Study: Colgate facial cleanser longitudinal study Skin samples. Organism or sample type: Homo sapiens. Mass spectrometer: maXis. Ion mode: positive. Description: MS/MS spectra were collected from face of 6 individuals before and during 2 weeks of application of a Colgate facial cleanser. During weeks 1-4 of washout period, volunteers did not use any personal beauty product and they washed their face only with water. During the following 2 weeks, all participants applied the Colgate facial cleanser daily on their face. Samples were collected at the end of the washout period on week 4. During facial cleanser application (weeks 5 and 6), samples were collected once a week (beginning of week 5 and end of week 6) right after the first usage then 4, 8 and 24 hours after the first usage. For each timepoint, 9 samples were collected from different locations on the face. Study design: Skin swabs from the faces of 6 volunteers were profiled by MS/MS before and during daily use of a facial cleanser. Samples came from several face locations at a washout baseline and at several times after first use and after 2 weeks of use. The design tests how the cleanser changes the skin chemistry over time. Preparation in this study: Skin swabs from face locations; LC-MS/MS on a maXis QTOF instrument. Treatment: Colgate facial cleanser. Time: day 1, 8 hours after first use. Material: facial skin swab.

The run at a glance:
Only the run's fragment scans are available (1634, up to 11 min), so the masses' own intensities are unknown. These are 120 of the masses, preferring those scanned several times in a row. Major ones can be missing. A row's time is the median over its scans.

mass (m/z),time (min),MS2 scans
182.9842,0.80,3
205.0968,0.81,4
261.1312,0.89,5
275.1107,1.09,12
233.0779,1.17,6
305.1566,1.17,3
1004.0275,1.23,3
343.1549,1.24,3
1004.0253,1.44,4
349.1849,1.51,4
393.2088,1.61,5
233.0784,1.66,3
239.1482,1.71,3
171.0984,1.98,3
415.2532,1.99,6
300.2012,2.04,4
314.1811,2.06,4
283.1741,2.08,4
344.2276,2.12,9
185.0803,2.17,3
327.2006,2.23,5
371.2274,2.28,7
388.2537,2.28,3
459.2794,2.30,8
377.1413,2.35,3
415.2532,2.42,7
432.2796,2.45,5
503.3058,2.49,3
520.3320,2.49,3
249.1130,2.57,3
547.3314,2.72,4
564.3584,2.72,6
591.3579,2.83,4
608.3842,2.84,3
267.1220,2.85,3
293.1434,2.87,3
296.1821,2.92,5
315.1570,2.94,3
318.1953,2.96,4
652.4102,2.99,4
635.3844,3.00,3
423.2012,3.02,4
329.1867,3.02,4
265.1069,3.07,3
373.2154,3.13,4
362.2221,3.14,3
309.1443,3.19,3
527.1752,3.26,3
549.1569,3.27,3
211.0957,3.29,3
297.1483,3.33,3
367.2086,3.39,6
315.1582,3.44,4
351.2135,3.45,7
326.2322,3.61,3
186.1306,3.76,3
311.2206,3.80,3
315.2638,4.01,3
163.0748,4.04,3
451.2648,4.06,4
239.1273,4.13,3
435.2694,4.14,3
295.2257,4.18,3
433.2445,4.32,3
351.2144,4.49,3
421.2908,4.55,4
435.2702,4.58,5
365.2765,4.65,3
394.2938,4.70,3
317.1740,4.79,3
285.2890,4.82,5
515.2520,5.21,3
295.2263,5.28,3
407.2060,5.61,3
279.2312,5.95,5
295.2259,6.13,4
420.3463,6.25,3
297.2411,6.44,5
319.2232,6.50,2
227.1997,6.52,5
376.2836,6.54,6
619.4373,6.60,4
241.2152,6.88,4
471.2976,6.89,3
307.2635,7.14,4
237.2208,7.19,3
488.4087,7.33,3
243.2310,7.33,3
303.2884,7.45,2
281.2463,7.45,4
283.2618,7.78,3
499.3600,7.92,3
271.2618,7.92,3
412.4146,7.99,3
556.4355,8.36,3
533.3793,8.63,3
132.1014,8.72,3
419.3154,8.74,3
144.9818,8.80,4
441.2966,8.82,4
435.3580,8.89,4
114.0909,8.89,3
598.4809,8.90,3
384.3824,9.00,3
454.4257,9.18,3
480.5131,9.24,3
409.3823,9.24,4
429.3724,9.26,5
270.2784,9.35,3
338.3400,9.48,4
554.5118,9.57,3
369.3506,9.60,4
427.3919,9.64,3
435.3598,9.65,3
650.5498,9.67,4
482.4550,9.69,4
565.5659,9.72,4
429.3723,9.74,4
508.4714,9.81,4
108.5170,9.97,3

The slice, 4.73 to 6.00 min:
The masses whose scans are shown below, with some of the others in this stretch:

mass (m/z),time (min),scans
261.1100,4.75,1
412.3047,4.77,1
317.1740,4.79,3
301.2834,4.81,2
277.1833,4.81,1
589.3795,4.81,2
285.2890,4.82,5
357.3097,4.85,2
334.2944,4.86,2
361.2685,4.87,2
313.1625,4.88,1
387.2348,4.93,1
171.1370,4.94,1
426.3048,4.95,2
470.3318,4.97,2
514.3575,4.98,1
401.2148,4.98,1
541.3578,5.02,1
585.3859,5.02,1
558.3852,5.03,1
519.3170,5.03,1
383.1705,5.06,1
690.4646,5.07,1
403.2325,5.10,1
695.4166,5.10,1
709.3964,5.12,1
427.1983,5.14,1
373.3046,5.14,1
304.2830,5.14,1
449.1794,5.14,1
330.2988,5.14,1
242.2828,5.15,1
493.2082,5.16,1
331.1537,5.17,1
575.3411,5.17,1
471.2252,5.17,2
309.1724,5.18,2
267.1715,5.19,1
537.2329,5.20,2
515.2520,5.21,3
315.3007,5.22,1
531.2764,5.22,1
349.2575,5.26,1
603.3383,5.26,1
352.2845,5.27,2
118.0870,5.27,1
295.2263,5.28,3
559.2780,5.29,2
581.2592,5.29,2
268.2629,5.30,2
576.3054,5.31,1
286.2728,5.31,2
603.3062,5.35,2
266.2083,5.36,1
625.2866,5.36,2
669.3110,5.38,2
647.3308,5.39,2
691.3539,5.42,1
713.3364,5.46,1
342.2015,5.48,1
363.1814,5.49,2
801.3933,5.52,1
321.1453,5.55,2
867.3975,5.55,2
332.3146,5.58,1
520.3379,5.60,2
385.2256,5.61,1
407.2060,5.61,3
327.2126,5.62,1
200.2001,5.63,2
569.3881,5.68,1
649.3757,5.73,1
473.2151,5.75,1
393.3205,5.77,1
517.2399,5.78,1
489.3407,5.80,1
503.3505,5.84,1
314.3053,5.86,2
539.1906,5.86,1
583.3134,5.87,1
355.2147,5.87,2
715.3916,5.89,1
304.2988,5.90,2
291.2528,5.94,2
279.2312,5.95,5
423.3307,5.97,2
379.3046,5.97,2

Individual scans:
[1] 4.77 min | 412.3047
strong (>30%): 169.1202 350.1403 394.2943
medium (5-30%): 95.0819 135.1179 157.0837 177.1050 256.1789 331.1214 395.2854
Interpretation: Best ion formula, uncertain: C23H42NO5+. Some main peaks are unassigned, so the spectrum may be mixed.

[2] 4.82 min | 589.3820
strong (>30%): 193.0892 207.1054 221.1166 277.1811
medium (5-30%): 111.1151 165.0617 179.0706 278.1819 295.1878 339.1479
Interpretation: Ion formula C28H61O8S2+; adduct and structure open.
Fragment ions:
- m/z 295.1878 C17H27O4+
- m/z 221.1166 C13H17O3+
- m/z 207.1054 C9H19O3S+
- m/z 193.0892 C8H17O3S+
- m/z 179.0706 C10H11O3+

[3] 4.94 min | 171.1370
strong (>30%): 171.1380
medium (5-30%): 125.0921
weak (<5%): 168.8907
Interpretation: Best ion formula, uncertain: C10H19O2+. Possibly formed in the source.

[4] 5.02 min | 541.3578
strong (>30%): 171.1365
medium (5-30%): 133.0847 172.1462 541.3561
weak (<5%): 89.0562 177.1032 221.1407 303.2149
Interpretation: Tentatively CCCCCCCC(=O)OCCOCCOCCOCCOCCOCCOCCOCCOCCO (C26H52O11, [M+H]+).
Ranked candidates for C26H52O11 [M+H]+:
- 51% CCCCCCCC(=O)OCCOCCOCCOCCOCCOCCOCCOCCOCCO
- 14% CCCCC(CC)C(=O)OCCOCCOCCOCCOCCOCCOCCOCCOCCO
- 35% something else
Fragment ions:
- m/z 541.3561 C26H53O11+ (precursor)
- m/z 171.1365 C10H19O2+
- m/z 133.0847 C6H13O3+

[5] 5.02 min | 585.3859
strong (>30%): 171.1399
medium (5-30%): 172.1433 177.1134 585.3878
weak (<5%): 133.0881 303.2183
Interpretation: Best ion formula, uncertain: C28H57O12+. A better scan would help confirm this. Some main peaks are unassigned, so the spectrum may be mixed.

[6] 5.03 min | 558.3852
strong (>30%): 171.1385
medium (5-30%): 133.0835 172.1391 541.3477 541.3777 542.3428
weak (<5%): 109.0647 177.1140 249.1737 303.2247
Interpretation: Appears at about the same time as scan 4, and together they fit one molecule, C26H52O11, as [M+H]+ there and [M+NH4]+ here. Tentatively CCCCCCCC(=O)OCCOCCOCCOCCOCCOCCOCCOCCOCCO (C26H52O11, [M+NH4]+). A better scan would help confirm this.
Ranked candidates for C26H52O11 [M+NH4]+:
- 69% CCCCCCCC(=O)OCCOCCOCCOCCOCCOCCOCCOCCOCCO
- 5% CCCCC(CC)C(=O)OCCOCCOCCOCCOCCOCCOCCOCCOCCO
- 26% something else
Fragment ions:
- m/z 171.1385 C10H19O2+

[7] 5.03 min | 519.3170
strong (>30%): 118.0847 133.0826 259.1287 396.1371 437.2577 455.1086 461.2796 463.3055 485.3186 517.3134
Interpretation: Best ion formula, uncertain: C24H48NaO10+. This ion alone may not settle the call. Some main peaks are unassigned, so the spectrum may be mixed.

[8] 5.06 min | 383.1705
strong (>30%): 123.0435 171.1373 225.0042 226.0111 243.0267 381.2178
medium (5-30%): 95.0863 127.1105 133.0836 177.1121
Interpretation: Small ions: 95.0863 C7H11+.

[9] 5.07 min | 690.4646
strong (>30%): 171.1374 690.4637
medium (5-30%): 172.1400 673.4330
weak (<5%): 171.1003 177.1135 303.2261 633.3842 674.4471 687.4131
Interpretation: Likely CCCCCCCC(=O)OCCOCCOCCOCCOCCOCCOCCOCCOCCOCCOCCOCCO (C32H64O14, [M+NH4]+).
Ranked candidates for C32H64O14 [M+NH4]+:
- 74% CCCCCCCC(=O)OCCOCCOCCOCCOCCOCCOCCOCCOCCOCCOCCOCCO
- 26% something else
Fragment ions:
- m/z 690.4637 C32H68NO14+ (precursor)
- m/z 673.4330 C32H65O14+
- m/z 171.1374 C10H19O2+ (piece *CCOC(=O)CCCCCCC)

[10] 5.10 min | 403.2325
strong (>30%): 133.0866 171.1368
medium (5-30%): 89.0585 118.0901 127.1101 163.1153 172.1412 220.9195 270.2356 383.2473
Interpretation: Best ion formula, uncertain: C20H35O8+.
Fragment ions:
- m/z 171.1368 C10H19O2+
- m/z 133.0866 C6H13O3+
- m/z 89.0585 C4H9O2+

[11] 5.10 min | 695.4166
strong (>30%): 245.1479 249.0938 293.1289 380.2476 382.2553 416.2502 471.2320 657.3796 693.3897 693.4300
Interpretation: Elutes with scan 9, and together they fit one molecule, C32H64O14, as [M+NH4]+ there and [M+Na]+ here. That would make the ion C32H64NaO14+.

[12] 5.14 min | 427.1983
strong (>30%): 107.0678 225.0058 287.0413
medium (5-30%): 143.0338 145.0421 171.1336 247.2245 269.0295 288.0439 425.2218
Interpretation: Unassigned.

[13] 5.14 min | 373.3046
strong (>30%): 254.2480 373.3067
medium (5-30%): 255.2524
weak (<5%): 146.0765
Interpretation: [M+H]+ of C20H40N2O4; probably CCCCCCCCCCCCCC(=O)NCCN(CCO)CC(=O)O or a near isomer.
Fragment ions:
- m/z 373.3067 C20H41N2O4+ (precursor)
- m/z 254.2480 C16H32NO+

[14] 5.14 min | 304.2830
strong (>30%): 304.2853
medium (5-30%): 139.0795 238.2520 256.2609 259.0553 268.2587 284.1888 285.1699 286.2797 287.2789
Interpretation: Ion formula C17H38NO3+; adduct and structure open. A better scan would help confirm this.

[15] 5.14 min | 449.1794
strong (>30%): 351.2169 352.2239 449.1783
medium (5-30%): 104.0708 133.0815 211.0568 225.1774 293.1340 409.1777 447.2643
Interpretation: Ion formula C18H34NaO9S+; adduct and structure open. This ion alone may not settle the call.

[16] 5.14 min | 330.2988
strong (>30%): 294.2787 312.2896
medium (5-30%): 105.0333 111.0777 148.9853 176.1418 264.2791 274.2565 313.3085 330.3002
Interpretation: C19H40NO3+; most likely C19H39NO3 as [M+H]+. No structure assigned.
Fragment ions:
- m/z 330.3002 C19H40NO3+ (precursor)
- m/z 312.2896 C19H38NO2+
- m/z 294.2787 C19H36NO+
- m/z 176.1418 C12H18N+

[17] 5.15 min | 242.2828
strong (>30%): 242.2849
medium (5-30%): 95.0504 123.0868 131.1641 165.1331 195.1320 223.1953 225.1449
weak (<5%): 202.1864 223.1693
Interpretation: Best ion formula, uncertain: C16H36N+.

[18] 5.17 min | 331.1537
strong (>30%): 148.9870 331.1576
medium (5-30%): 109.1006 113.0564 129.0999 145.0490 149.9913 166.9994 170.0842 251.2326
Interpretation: [M+Na]+ of C14H28O5S; a weak lead is 2-dodecanoyloxyethanesulfonic acid, CCCCCCCCCCCC(=O)OCCS(=O)(=O)O or something close to it. A better scan would help confirm this.
Fragment ions:
- m/z 331.1576 C14H28NaO5S+ (precursor)
- m/z 166.9994 C4H7O5S+
- m/z 148.9870 C2H6NaO4S+
- m/z 145.0490 C6H9O4+
- m/z 113.0564 C4H10NaO2+
- m/z 109.1006 C8H13+

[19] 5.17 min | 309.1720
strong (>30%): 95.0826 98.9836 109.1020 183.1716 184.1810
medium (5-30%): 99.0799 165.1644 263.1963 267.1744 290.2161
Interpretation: Comes out with scan 18, and together they fit one molecule, C14H28O5S, as [M+Na]+ there and [M+H]+ here. The ion is then C14H29O5S+.

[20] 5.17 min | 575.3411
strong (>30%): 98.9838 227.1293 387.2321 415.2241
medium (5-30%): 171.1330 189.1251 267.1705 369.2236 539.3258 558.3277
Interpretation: Ion formula C29H51O11+; adduct and structure open. A better scan would help confirm this. Some main peaks are unassigned, so the spectrum may be mixed.

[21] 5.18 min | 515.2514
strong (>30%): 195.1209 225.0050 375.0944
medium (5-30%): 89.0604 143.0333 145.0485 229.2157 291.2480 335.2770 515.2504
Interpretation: C22H43O11S+; most likely C22H42O11S as [M+H]+. No structure assigned. A better scan would help confirm this.
Fragment ions:
- m/z 515.2504 C22H43O11S+ (precursor)
- m/z 375.0944 C12H23O11S+
- m/z 335.2770 C18H39O5+
- m/z 229.2157 C14H29O2+
- m/z 225.0050 C6H9O7S+
- m/z 145.0485 C6H9O4+
- m/z 143.0333 C6H7O4+
- m/z 89.0604 C4H9O2+

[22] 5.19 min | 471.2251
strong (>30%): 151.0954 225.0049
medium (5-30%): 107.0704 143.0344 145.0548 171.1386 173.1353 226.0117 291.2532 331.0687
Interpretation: C20H39O10S+; most likely C20H38O10S as [M+H]+. No structure assigned. A better scan would help confirm this.
Ranked candidates for C20H38O10S [M+H]+:
- 6% CCCCCCCCCCOCCOCCOCCOC(=O)CC(C(=O)O)S(=O)(=O)O (in silico)
- 4% CCCCCCCCCCOCCOCCOCCOC(=O)C(CC(=O)O)S(=O)(=O)O (in silico)
- 90% something else
Fragment ions:
- m/z 331.0687 C10H19O10S+
- m/z 291.2532 C16H35O4+
- m/z 225.0049 C6H9O7S+
- m/z 173.1353 C10H21S+
- m/z 171.1386 C10H19O2+
- m/z 151.0954 C6H15O4+
- m/z 143.0344 C6H7O4+
- m/z 107.0704 C4H11O3+

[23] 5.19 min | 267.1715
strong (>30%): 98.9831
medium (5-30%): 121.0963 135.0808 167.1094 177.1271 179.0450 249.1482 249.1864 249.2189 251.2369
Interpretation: Best ion formula, uncertain: C12H28O4P+.
Fragment ions:
- m/z 177.1271 C12H17O+
- m/z 135.0808 C9H11O+
- m/z 98.9831 H4O4P+

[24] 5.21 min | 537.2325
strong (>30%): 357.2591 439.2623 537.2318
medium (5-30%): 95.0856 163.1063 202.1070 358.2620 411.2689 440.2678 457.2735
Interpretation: Elutes with scan 21, and together they fit one molecule, C22H42O11S, as [M+H]+ there and [M+Na]+ here. The ion is then C22H42NaO11S+.
Ranked candidates for C22H42O11S [M+Na]+:
- 6% CCCCCCCCCCOCCOCCOCCOCCOC(=O)CC(C(=O)O)S(=O)(=O)O (in silico)
- 4% CCCCCCCCCCOCCOCCOCCOCCOC(=O)C(CC(=O)O)S(=O)(=O)O (in silico)
- 3% O=C(CC(C(=O)O)S(=O)(=O)O)OCCCCCCCCCCCCOCCOCCOCCO
- 87% something else
Fragment ions:
- m/z 537.2318 C22H42NaO11S+ (precursor)
- m/z 457.2735 C22H42NaO8+
- m/z 439.2623 C22H40NaO7+
- m/z 411.2689 C21H40NaO6+
- m/z 357.2591 C18H38NaO5+
- m/z 95.0856 C7H11+

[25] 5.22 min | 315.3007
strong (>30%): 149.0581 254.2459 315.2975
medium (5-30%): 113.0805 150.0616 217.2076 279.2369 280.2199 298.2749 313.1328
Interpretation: Best ion formula, uncertain: C18H39N2O2+.
Fragment ions:
- m/z 315.2975 C18H39N2O2+ (precursor)
- m/z 298.2749 C18H36NO2+
- m/z 254.2459 C16H32NO+

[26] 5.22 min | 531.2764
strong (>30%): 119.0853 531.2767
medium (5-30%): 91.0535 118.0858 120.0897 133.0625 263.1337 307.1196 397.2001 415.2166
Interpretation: Small ions: 119.0853 C9H11+, 118.0858 C5H12NO2+.

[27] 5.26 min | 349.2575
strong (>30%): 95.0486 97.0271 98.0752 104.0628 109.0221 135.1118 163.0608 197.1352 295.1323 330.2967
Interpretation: C18H37O6+; most likely C18H36O6 as [M+H]+. No structure assigned.

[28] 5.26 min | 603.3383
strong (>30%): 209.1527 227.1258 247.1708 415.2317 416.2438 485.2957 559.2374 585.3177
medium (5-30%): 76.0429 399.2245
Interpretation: Ion formula C30H51O12+; adduct and structure open. A better scan would help confirm this.

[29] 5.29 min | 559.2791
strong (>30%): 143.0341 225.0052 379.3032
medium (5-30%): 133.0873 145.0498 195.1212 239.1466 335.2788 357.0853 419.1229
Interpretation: C24H47O12S+; most likely C24H46O12S as [M+H]+. No structure assigned.
Ranked candidates for C24H46O12S [M+H]+:
- 10% CCCCCCCCCCOCCOCCOCCOCCOCCOC(=O)CC(C(=O)O)S(=O)(=O)O (in silico)
- 4% CCCCCCCCCCOCCOCCOCCOCCOCCOC(=O)C(CC(=O)O)S(=O)(=O)O (in silico)
- 86% something else
Fragment ions:
- m/z 419.1229 C14H27O12S+
- m/z 379.3032 C20H43O6+
- m/z 357.0853 C12H21O10S+
- m/z 225.0052 C6H9O7S+
- m/z 145.0498 C6H9O4+
- m/z 143.0341 C6H7O4+

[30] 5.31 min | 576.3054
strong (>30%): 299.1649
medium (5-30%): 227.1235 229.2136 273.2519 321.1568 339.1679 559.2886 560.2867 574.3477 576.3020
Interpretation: Elutes with scan 29, and the two masses fit one molecule, C24H46O12S, as [M+H]+ there and [M+NH4]+ here. So this ion is probably C24H50NO12S+.

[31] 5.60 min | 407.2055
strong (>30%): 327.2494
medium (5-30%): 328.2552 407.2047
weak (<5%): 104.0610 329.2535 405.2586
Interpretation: C17H36NaO7S+; most likely C17H36O7S as [M+Na]+. No structure assigned.
Ranked candidates for C17H36O7S [M+Na]+:
- 46% 2-[2-(2-undecoxyethoxy)ethoxy]ethyl hydrogen sulfate, CCCCCCCCCCCOCCOCCOCCOS(=O)(=O)O
- 54% something else
Fragment ions:
- m/z 407.2047 C17H36NaO7S+ (precursor)
- m/z 327.2494 C17H36NaO4+

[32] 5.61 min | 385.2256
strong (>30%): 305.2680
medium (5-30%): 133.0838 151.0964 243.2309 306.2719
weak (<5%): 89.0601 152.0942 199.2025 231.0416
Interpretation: Appears at about the same time as scan 31, and together they fit one molecule, C17H36O7S, as [M+Na]+ there and [M+H]+ here. [M+H]+ of C17H36O7S; a weak lead is 2-[2-(2-undecoxyethoxy)ethoxy]ethyl hydrogen sulfate, CCCCCCCCCCCOCCOCCOCCOS(=O)(=O)O or something close to it. A better scan would help confirm this.
Fragment ions:
- m/z 305.2680 C17H37O4+
- m/z 243.2309 C15H31O2+
- m/z 151.0964 C6H15O4+

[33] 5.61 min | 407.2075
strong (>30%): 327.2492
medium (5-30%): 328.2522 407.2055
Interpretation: Elutes with scan 32, and together they fit one molecule, C17H36O7S, as [M+H]+ there and [M+Na]+ here. The ion is then C17H36NaO7S+.
Ranked candidates for C17H36O7S [M+Na]+:
- 46% 2-[2-(2-undecoxyethoxy)ethoxy]ethyl hydrogen sulfate, CCCCCCCCCCCOCCOCCOCCOS(=O)(=O)O
- 54% something else
Fragment ions:
- m/z 407.2055 C17H36NaO7S+ (precursor)
- m/z 327.2492 C17H36NaO4+

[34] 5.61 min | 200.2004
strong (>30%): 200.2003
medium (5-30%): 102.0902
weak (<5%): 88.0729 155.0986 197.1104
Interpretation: C12H26NO+; most likely C12H25NO as [M+H]+. No structure assigned.
Ranked candidates for C12H25NO [M+H]+:
- 38% Dodecanamide, CCCCCCCCCCCC(N)=O
- 7% N-decylacetamide, CCCCCCCCCCNC(C)=O
- 55% something else
Fragment ions:
- m/z 200.2003 C12H26NO+ (precursor)
- m/z 102.0902 C5H12NO+

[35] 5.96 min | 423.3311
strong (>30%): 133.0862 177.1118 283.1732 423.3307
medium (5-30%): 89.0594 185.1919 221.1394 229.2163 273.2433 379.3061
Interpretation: C22H47O7+; most likely C22H46O7 as [M+H]+. No structure assigned.
Ranked candidates for C22H46O7 [M+H]+:
- 47% CCCCCCCCCCOCCOCCOCCOCCOCCOCCO
- 4% CC(C)CCCCCCCOCCOCCOCCOCCOCCOCCO
- 4% CCCCCC(CCC)COCCOCCOCCOCCOCCOCCO
- 45% something else
Fragment ions:
- m/z 423.3307 C22H47O7+ (precursor)
- m/z 379.3061 C20H43O6+
- m/z 283.1732 C12H27O7+
- m/z 273.2433 C16H33O3+
- m/z 229.2163 C14H29O2+
- m/z 221.1394 C10H21O5+
- m/z 177.1118 C8H17O4+
- m/z 133.0862 C6H13O3+
- m/z 89.0594 C4H9O2+

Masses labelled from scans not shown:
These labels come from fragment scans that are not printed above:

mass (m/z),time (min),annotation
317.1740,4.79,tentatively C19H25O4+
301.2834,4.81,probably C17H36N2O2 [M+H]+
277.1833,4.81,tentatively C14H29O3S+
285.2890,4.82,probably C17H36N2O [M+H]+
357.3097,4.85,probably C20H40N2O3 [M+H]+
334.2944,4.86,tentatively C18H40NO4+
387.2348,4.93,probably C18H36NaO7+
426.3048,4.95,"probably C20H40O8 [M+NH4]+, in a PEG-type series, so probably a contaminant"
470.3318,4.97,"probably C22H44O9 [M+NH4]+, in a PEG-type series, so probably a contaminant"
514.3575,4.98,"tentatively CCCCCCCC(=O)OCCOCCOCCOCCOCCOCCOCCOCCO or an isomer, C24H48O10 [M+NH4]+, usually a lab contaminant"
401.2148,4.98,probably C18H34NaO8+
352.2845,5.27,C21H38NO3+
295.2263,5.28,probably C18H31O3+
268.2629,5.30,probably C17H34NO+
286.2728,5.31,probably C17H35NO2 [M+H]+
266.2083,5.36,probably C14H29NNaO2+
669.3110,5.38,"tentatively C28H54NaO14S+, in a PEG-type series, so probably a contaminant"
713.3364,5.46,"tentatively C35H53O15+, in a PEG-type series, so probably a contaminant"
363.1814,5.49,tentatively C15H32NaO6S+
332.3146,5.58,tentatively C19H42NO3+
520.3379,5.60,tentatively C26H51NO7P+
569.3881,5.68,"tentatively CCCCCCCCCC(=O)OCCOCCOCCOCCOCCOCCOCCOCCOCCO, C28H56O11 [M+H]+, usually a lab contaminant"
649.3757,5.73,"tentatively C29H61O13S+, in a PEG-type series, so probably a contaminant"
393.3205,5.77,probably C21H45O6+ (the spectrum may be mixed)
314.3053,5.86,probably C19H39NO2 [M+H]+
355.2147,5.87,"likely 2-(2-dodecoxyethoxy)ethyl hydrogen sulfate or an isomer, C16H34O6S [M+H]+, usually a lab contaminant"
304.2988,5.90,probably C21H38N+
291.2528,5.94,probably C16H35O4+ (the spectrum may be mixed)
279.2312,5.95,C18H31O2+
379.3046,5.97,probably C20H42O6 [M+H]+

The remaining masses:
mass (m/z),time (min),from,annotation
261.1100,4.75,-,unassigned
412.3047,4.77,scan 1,tentatively C23H42NO5+ (the spectrum may be mixed)
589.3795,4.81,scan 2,C28H61O8S2+
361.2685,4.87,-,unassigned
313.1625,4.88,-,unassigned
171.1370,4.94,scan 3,tentatively C10H19O2+
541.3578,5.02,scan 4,"tentatively CCCCCCCC(=O)OCCOCCOCCOCCOCCOCCOCCOCCOCCO, C26H52O11 [M+H]+, usually a lab contaminant"
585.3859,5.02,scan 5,tentatively C28H57O12+ (the spectrum may be mixed)
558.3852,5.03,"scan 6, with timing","probably [M+NH4]+ of the molecule that gives 541.3578 (tentatively CCCCCCCC(=O)OCCOCCOCCOCCOCCOCCOCCOCCOCCO), usually a lab contaminant"
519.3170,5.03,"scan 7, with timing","probably [M+Na]+ of the molecule that gives 514.3575 (tentatively CCCCCCCC(=O)OCCOCCOCCOCCOCCOCCOCCOCCO or an isomer), usually a lab contaminant"
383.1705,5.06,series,"likely an ethoxylated polymer, in a series with steps of C2H4O"
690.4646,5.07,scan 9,"likely CCCCCCCC(=O)OCCOCCOCCOCCOCCOCCOCCOCCOCCOCCOCCOCCO, C32H64O14 [M+NH4]+, usually a lab contaminant"
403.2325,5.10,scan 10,tentatively C20H35O8+
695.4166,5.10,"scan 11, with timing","probably [M+Na]+ of the molecule that gives 690.4646 (C32H64O14), usually a lab contaminant"
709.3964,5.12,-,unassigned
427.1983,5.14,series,"likely an ethoxylated polymer, in a series with steps of C2H4O"
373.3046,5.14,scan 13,"likely CCCCCCCCCCCCCC(=O)NCCN(CCO)CC(=O)O or an isomer, C20H40N2O4 [M+H]+, usually a lab contaminant"
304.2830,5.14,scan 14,probably C17H38NO3+
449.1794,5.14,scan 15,"probably C18H34NaO9S+, in a PEG-type series, so probably a contaminant"
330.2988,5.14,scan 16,probably C19H39NO3 [M+H]+
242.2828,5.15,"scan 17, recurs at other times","tentatively C16H36N+ (perhaps background, or a peak's tail)"
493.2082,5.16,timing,"probably [M+Na]+ of the molecule that gives 471.2252 (C20H38O10S), in a PEG-type series, so probably a contaminant"
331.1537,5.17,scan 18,"tentatively 2-dodecanoyloxyethanesulfonic acid or an isomer, C14H28O5S [M+Na]+, usually a lab contaminant"
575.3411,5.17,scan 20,probably C29H51O11+ (the spectrum may be mixed)
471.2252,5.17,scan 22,"probably C20H38O10S [M+H]+, in a PEG-type series, so probably a contaminant"
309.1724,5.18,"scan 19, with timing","probably [M+H]+ of the molecule that gives 331.1537 (tentatively 2-dodecanoyloxyethanesulfonic acid or an isomer), usually a lab contaminant"
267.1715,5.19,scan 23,tentatively C12H28O4P+
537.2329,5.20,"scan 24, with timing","probably [M+Na]+ of the molecule that gives 515.2520 (C22H42O11S), in a PEG-type series, so probably a contaminant"
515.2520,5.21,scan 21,"probably C22H42O11S [M+H]+, in a PEG-type series, so probably a contaminant"
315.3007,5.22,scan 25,tentatively C18H39N2O2+
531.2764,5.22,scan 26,unassigned
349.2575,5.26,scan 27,probably C18H36O6 [M+H]+
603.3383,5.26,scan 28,probably C30H51O12+
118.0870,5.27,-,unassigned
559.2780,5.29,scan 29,"probably C24H46O12S [M+H]+, in a PEG-type series, so probably a contaminant"
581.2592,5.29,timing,"probably [M+Na]+ of the molecule that gives 559.2780 (C24H46O12S), in a PEG-type series, so probably a contaminant"
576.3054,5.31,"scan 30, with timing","probably [M+NH4]+ of the molecule that gives 559.2780 (C24H46O12S), in a PEG-type series, so probably a contaminant"
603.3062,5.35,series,"likely an ethoxylated polymer, in a series with steps of C2H4O"
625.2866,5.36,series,"likely an ethoxylated polymer, in a series with steps of C2H4O"
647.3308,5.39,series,"likely an ethoxylated polymer, in a series with steps of C2H4O"
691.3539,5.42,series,"likely an ethoxylated polymer, in a series with steps of C2H4O"
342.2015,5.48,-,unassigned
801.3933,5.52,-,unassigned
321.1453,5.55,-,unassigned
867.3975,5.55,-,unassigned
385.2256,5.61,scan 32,"tentatively 2-[2-(2-undecoxyethoxy)ethoxy]ethyl hydrogen sulfate or an isomer, C17H36O7S [M+H]+, usually a lab contaminant"
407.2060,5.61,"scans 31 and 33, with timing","probably [M+Na]+ of the molecule that gives 385.2256 (C17H36O7S), usually a lab contaminant"
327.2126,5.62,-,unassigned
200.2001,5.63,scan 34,probably C12H25NO [M+H]+
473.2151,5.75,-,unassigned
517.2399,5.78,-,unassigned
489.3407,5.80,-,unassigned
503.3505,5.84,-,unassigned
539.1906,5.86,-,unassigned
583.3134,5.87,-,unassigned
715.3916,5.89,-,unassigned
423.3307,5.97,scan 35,probably C22H46O7 [M+H]+

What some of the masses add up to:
- At 4.98 min, 2 masses probably come from one molecule, tentatively CCCCCCCC(=O)OCCOCCOCCOCCOCCOCCOCCOCCO or an isomer (C24H48O10), usually a lab contaminant: 514.3575 [M+NH4]+ and 519.3170 [M+Na]+.
- At 5.02 min, 2 masses probably come from one molecule, tentatively CCCCCCCC(=O)OCCOCCOCCOCCOCCOCCOCCOCCOCCO (C26H52O11), usually a lab contaminant: 541.3578 [M+H]+ and 558.3852 [M+NH4]+.
- At 5.07 min, 2 masses probably come from one molecule, likely CCCCCCCC(=O)OCCOCCOCCOCCOCCOCCOCCOCCOCCOCCOCCOCCO (C32H64O14), usually a lab contaminant: 690.4646 [M+NH4]+ and 695.4166 [M+Na]+.
- At 5.17 min, 2 masses probably come from one molecule, tentatively 2-dodecanoyloxyethanesulfonic acid or an isomer (C14H28O5S), usually a lab contaminant: 331.1537 [M+Na]+ and 309.1724 [M+H]+.
- At 5.17 min, 2 masses probably come from one molecule, C20H38O10S, in a PEG-type series, so probably a contaminant: 471.2252 [M+H]+ and 493.2082 [M+Na]+.
- At 5.21 min, 2 masses probably come from one molecule, C22H42O11S, in a PEG-type series, so probably a contaminant: 515.2520 [M+H]+ and 537.2329 [M+Na]+.
- At 5.29 min, 3 masses probably come from one molecule, C24H46O12S, in a PEG-type series, so probably a contaminant: 559.2780 [M+H]+, 581.2592 [M+Na]+ and 576.3054 [M+NH4]+.
- At 5.61 min, 2 masses probably come from one molecule, tentatively 2-[2-(2-undecoxyethoxy)ethoxy]ethyl hydrogen sulfate or an isomer (C17H36O7S), usually a lab contaminant: 385.2256 [M+H]+ and 407.2060 [M+Na]+.